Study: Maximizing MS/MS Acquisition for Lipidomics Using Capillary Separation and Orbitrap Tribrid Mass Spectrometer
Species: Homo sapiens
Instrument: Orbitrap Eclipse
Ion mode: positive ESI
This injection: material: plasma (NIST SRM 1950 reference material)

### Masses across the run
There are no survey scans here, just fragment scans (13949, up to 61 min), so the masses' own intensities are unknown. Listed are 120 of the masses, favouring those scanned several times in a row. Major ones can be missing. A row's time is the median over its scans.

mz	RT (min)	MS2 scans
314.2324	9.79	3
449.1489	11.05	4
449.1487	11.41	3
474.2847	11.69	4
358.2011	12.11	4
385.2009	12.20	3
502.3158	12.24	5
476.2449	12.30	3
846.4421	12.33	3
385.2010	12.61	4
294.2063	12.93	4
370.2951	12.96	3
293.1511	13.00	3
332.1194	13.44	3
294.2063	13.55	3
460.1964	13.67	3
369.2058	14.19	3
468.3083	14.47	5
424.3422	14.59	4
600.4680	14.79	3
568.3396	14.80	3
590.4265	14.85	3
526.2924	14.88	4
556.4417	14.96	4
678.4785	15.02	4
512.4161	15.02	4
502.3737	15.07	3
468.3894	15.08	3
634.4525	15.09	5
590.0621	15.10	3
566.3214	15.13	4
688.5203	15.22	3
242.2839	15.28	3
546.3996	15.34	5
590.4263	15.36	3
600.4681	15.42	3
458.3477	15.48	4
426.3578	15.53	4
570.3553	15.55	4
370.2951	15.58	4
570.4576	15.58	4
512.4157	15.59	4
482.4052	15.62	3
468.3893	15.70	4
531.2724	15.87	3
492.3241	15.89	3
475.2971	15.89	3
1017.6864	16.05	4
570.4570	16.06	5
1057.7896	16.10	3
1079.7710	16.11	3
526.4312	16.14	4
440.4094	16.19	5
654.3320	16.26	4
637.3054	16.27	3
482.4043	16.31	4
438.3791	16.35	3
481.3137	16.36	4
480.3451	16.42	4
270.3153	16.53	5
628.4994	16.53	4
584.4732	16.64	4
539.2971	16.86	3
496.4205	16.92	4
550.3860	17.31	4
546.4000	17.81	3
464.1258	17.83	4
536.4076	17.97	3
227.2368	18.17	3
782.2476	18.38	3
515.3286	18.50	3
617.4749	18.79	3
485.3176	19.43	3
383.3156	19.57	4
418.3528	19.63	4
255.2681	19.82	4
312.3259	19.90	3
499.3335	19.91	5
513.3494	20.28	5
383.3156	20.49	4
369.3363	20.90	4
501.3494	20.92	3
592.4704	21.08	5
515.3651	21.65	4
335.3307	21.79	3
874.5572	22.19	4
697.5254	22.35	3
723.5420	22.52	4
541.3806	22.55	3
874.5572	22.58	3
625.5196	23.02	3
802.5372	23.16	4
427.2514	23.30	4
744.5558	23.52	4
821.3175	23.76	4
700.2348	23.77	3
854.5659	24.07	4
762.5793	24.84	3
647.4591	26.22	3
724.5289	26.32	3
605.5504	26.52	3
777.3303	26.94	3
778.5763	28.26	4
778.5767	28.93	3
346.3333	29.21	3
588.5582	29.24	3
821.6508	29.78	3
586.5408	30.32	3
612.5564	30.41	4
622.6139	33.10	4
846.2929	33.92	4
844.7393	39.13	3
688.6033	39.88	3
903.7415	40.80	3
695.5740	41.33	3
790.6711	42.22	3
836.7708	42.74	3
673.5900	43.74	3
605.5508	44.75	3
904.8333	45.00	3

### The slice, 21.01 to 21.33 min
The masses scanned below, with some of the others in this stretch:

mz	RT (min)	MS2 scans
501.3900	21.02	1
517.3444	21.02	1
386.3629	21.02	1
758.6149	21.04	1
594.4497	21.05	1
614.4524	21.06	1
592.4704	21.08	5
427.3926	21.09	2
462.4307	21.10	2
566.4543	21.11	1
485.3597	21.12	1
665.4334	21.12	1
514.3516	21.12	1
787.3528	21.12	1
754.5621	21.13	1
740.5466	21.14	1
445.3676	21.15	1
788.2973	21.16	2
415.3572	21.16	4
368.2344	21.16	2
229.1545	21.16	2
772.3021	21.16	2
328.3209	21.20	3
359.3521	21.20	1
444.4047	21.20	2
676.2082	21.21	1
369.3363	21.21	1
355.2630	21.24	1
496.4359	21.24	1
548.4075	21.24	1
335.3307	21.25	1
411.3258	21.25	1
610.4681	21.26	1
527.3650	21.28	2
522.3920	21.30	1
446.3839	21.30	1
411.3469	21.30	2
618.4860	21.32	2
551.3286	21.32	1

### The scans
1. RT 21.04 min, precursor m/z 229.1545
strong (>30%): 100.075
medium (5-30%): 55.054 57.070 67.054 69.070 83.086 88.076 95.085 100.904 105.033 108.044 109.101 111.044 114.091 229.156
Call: Ion formula probably C11H21N2O3+. (p = 0.81).
Fragment ions:
- m/z 55.054 C4H7+
- m/z 57.070 C4H9+
- m/z 67.054 C5H7+
- m/z 69.070 C5H9+
- m/z 83.086 C6H11+
- m/z 88.076 C4H10NO+
- m/z 95.085 C7H11+
- m/z 100.075 C5H10NO+
- m/z 105.033 C7H5O+
- m/z 108.044 C6H6NO+
- m/z 109.101 C8H13+
- m/z 111.044 C6H7O2+
- m/z 114.091 C6H12NO+
- m/z 229.156 C11H21N2O3+ (precursor)

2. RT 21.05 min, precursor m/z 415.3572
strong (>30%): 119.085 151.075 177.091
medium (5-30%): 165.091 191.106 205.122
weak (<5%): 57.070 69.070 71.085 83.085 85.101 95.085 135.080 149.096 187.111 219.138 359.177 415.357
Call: Ion formula C28H47O2+; adduct and structure open. (p = 0.98).
Fragment ions:
- m/z 119.085 C9H11+
- m/z 135.080 C9H11O+
- m/z 151.075 C9H11O2+
- m/z 165.091 C10H13O2+
- m/z 177.091 C11H13O2+
- m/z 191.106 C12H15O2+
- m/z 205.122 C13H17O2+
- m/z 415.357 C28H47O2+ (precursor)

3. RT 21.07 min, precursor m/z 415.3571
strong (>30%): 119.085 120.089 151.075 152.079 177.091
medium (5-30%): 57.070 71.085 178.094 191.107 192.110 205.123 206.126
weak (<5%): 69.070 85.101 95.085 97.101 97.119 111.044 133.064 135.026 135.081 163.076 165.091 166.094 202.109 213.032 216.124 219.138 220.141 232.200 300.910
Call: Ion formula C28H47O2+; adduct and structure open. (p = 0.94).
Structure candidates for C28H46O2 [M+H]+, most likely first:
- CC(C)=CCCC(C)CCCC(C)CCCC1(C)CCc2cc(O)c(C)c(C)c2O1, p=23%
- CC(=CCCC1(C)CCc2c(C)c(O)cc(C)c2O1)CCCC(C)CCCC(C)C, p=16%
- CC(=CCC1=C(C)C(=O)C=C(C)C1=O)CCCC(C)CCCC(C)CCCC(C)C, p=3%
- none of these, p=58%
Fragment ions:
- m/z 57.070 C4H9+
- m/z 71.085 C5H11+
- m/z 119.085 C9H11+
- m/z 135.081 C9H11O+
- m/z 151.075 C9H11O2+
- m/z 165.091 C10H13O2+
- m/z 177.091 C11H13O2+
- m/z 191.107 C12H15O2+
- m/z 205.123 C13H17O2+

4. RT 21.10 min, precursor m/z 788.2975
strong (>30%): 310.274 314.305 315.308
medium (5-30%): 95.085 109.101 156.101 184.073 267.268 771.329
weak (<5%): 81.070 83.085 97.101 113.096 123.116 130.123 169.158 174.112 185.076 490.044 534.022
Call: Fragments with one fitting formula: 156.101 C8H14NO2+, 109.101 C8H13+, 95.085 C7H11+.

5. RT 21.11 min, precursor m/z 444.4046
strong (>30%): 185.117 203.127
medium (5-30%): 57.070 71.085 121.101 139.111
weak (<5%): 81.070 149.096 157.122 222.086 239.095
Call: Ion formula C26H54NO4+; adduct and structure open. (p = 1.00).
Fragment ions:
- m/z 57.070 C4H9+
- m/z 71.085 C5H11+
- m/z 121.101 C9H13+
- m/z 139.111 C9H15O+
- m/z 185.117 C10H17O3+
- m/z 203.127 C10H19O4+

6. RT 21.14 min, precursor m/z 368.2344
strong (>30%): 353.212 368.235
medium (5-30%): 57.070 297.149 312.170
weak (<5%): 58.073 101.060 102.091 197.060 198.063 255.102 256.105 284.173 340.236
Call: Likely siloxane background ion. This scan alone may not settle the call. (p = 0.93)

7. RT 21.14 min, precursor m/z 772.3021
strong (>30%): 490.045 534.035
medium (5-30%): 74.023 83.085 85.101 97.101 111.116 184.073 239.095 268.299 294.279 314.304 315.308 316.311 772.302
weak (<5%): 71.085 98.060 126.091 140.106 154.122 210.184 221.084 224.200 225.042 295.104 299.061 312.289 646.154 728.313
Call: Fragments with one fitting formula: 111.116 C8H15+, 97.101 C7H13+, 85.101 C6H13+, 83.085 C6H11+, 74.023 C2H4NO2+.

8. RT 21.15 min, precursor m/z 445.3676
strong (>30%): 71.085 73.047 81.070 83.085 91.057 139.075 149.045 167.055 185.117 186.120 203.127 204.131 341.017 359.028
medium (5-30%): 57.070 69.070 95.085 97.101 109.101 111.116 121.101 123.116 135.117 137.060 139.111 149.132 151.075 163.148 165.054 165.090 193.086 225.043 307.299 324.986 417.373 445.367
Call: Fragments with one fitting formula: 163.148 C12H19+, 149.132 C11H17+, 149.045 C5H9O5+, 139.111 C9H15O+, 137.060 C8H9O2+, 135.117 C10H15+, 123.116 C9H15+, 121.101 C9H13+, 111.116 C8H15+, 109.101 C8H13+, 97.101 C7H13+, 95.085 C7H11+, 83.085 C6H11+, 81.070 C6H9+, 71.085 C5H11+, 69.070 C5H9+, 57.070 C4H9+.

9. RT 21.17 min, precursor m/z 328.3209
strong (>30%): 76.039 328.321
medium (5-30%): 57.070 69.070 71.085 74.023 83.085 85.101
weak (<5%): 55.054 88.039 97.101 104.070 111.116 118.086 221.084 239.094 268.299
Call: Likely formula C20H41NO2 ([M+H]+, ion C20H42NO2+). (p = 0.99). Likely class: Carboxylic acids and derivatives.
Fragment ions:
- m/z 55.054 C4H7+
- m/z 57.070 C4H9+
- m/z 69.070 C5H9+
- m/z 71.085 C5H11+
- m/z 74.023 C2H4NO2+
- m/z 76.039 C2H6NO2+
- m/z 83.085 C6H11+
- m/z 85.101 C6H13+
- m/z 88.039 C3H6NO2+
- m/z 97.101 C7H13+
- m/z 118.086 C5H12NO2+
- m/z 328.321 C20H42NO2+ (precursor)

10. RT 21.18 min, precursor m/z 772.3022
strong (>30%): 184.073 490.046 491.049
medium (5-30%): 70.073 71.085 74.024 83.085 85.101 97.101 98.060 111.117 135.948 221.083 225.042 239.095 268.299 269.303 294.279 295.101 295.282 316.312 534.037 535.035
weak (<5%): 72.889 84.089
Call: Fragments with one fitting formula: 111.117 C8H15+, 98.060 C5H8NO+, 97.101 C7H13+, 85.101 C6H13+, 83.085 C6H11+, 74.024 C2H4NO2+, 71.085 C5H11+.

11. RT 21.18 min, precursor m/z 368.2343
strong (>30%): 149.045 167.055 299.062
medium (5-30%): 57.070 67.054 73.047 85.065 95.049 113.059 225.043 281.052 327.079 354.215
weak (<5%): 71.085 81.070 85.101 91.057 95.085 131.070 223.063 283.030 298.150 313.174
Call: Fragments with one fitting formula: 113.059 C6H9O2+, 95.049 C6H7O+, 85.065 C5H9O+, 67.054 C5H7+, 57.070 C4H9+.

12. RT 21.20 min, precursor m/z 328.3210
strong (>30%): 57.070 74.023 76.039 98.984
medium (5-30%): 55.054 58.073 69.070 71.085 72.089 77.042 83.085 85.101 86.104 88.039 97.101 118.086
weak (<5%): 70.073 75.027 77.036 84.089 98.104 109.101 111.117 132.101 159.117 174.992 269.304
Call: Likely formula C20H41NO2 ([M+H]+, ion C20H42NO2+). (p = 0.96). Likely class: Carboxylic acids and derivatives.
Fragment ions:
- m/z 55.054 C4H7+
- m/z 57.070 C4H9+
- m/z 69.070 C5H9+
- m/z 71.085 C5H11+
- m/z 74.023 C2H4NO2+
- m/z 76.039 C2H6NO2+
- m/z 83.085 C6H11+
- m/z 85.101 C6H13+
- m/z 88.039 C3H6NO2+
- m/z 97.101 C7H13+
- m/z 118.086 C5H12NO2+

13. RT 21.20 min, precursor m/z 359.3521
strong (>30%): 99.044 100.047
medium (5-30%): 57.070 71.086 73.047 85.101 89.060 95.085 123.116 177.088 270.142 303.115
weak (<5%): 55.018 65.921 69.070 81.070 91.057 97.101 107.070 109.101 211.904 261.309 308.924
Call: Ion formula probably C22H47O3+.

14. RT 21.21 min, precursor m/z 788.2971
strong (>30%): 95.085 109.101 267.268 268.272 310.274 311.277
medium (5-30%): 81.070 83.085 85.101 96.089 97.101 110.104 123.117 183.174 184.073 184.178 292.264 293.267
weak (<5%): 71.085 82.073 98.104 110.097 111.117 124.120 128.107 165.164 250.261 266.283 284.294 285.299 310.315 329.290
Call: Fragments with one fitting formula: 123.117 C9H15+, 109.101 C8H13+, 97.101 C7H13+, 95.085 C7H11+, 85.101 C6H13+, 83.085 C6H11+, 81.070 C6H9+.

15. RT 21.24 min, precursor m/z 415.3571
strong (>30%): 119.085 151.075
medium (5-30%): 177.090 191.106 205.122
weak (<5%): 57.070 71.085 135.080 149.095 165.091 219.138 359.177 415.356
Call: Ion formula C28H47O2+; adduct and structure open. (p = 0.98).
Fragment ions:
- m/z 119.085 C9H11+
- m/z 151.075 C9H11O2+
- m/z 165.091 C10H13O2+
- m/z 177.090 C11H13O2+
- m/z 191.106 C12H15O2+
- m/z 205.122 C13H17O2+
- m/z 415.356 C28H47O2+ (precursor)

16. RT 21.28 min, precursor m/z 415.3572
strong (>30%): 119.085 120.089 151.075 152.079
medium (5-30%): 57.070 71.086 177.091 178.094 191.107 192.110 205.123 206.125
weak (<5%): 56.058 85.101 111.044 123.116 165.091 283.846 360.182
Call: Ion formula C28H47O2+; adduct and structure open. (p = 0.94).
Structure candidates for C28H46O2 [M+H]+, most likely first:
- CC(C)=CCCC(C)CCCC(C)CCCC1(C)CCc2cc(O)c(C)c(C)c2O1, p=23%
- CC(=CCCC1(C)CCc2c(C)c(O)cc(C)c2O1)CCCC(C)CCCC(C)C, p=16%
- CC(=CCC1=C(C)C(=O)C=C(C)C1=O)CCCC(C)CCCC(C)CCCC(C)C, p=3%
- none of these, p=58%
Fragment ions:
- m/z 57.070 C4H9+
- m/z 71.086 C5H11+
- m/z 119.085 C9H11+
- m/z 151.075 C9H11O2+
- m/z 165.091 C10H13O2+
- m/z 177.091 C11H13O2+
- m/z 191.107 C12H15O2+
- m/z 205.123 C13H17O2+

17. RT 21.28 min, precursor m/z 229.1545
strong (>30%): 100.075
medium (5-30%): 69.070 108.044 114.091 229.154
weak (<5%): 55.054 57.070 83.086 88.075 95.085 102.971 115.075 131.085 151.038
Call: Ion formula probably C11H21N2O3+. (p = 0.81).
Fragment ions:
- m/z 55.054 C4H7+
- m/z 69.070 C5H9+
- m/z 88.075 C4H10NO+
- m/z 100.075 C5H10NO+
- m/z 108.044 C6H6NO+
- m/z 114.091 C6H12NO+
- m/z 115.075 C6H11O2+
- m/z 229.154 C11H21N2O3+ (precursor)

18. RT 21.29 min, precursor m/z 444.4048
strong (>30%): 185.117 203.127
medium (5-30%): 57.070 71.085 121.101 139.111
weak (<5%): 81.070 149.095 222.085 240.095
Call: Ion formula C26H54NO4+; adduct and structure open. (p = 1.00).
Fragment ions:
- m/z 57.070 C4H9+
- m/z 71.085 C5H11+
- m/z 121.101 C9H13+
- m/z 139.111 C9H15O+
- m/z 185.117 C10H17O3+
- m/z 203.127 C10H19O4+

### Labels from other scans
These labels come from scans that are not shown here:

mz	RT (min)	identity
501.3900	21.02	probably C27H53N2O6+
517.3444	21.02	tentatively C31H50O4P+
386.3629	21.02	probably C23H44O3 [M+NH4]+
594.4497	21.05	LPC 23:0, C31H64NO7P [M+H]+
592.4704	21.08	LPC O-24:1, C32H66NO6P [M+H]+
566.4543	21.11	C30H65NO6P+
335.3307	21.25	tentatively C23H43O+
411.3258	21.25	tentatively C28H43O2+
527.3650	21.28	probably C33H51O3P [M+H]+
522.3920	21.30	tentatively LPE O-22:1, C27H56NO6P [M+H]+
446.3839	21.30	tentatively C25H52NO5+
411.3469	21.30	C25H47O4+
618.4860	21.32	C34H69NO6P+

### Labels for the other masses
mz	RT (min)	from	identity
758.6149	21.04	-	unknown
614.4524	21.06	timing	probably [M+Na]+ of the molecule that gives 592.4704 (LPC O-24:1)
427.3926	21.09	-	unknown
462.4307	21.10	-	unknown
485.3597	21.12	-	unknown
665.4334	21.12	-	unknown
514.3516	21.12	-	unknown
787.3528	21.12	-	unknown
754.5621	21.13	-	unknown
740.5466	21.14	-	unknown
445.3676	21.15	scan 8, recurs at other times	unknown (perhaps background, or a peak's tail)
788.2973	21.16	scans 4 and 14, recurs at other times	unknown (perhaps background, or a peak's tail)
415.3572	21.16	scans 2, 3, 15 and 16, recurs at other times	C28H47O2+ (perhaps background, or a peak's tail)
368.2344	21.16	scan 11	unknown
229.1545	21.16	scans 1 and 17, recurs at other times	tentatively C11H21N2O3+ (perhaps background, or a peak's tail)
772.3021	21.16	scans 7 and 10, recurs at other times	unknown (perhaps background, or a peak's tail)
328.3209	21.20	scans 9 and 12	probably C20H41NO2 [M+H]+
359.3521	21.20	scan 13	tentatively C22H47O3+
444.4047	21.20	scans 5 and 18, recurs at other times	C26H54NO4+ (perhaps background, or a peak's tail)
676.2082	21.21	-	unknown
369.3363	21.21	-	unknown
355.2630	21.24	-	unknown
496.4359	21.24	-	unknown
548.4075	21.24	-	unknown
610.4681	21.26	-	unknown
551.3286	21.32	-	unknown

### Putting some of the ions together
- At 21.08 min, 2 masses probably come from one molecule, LPC O-24:1 (C32H66NO6P): 592.4704 [M+H]+ and 614.4524 [M+Na]+.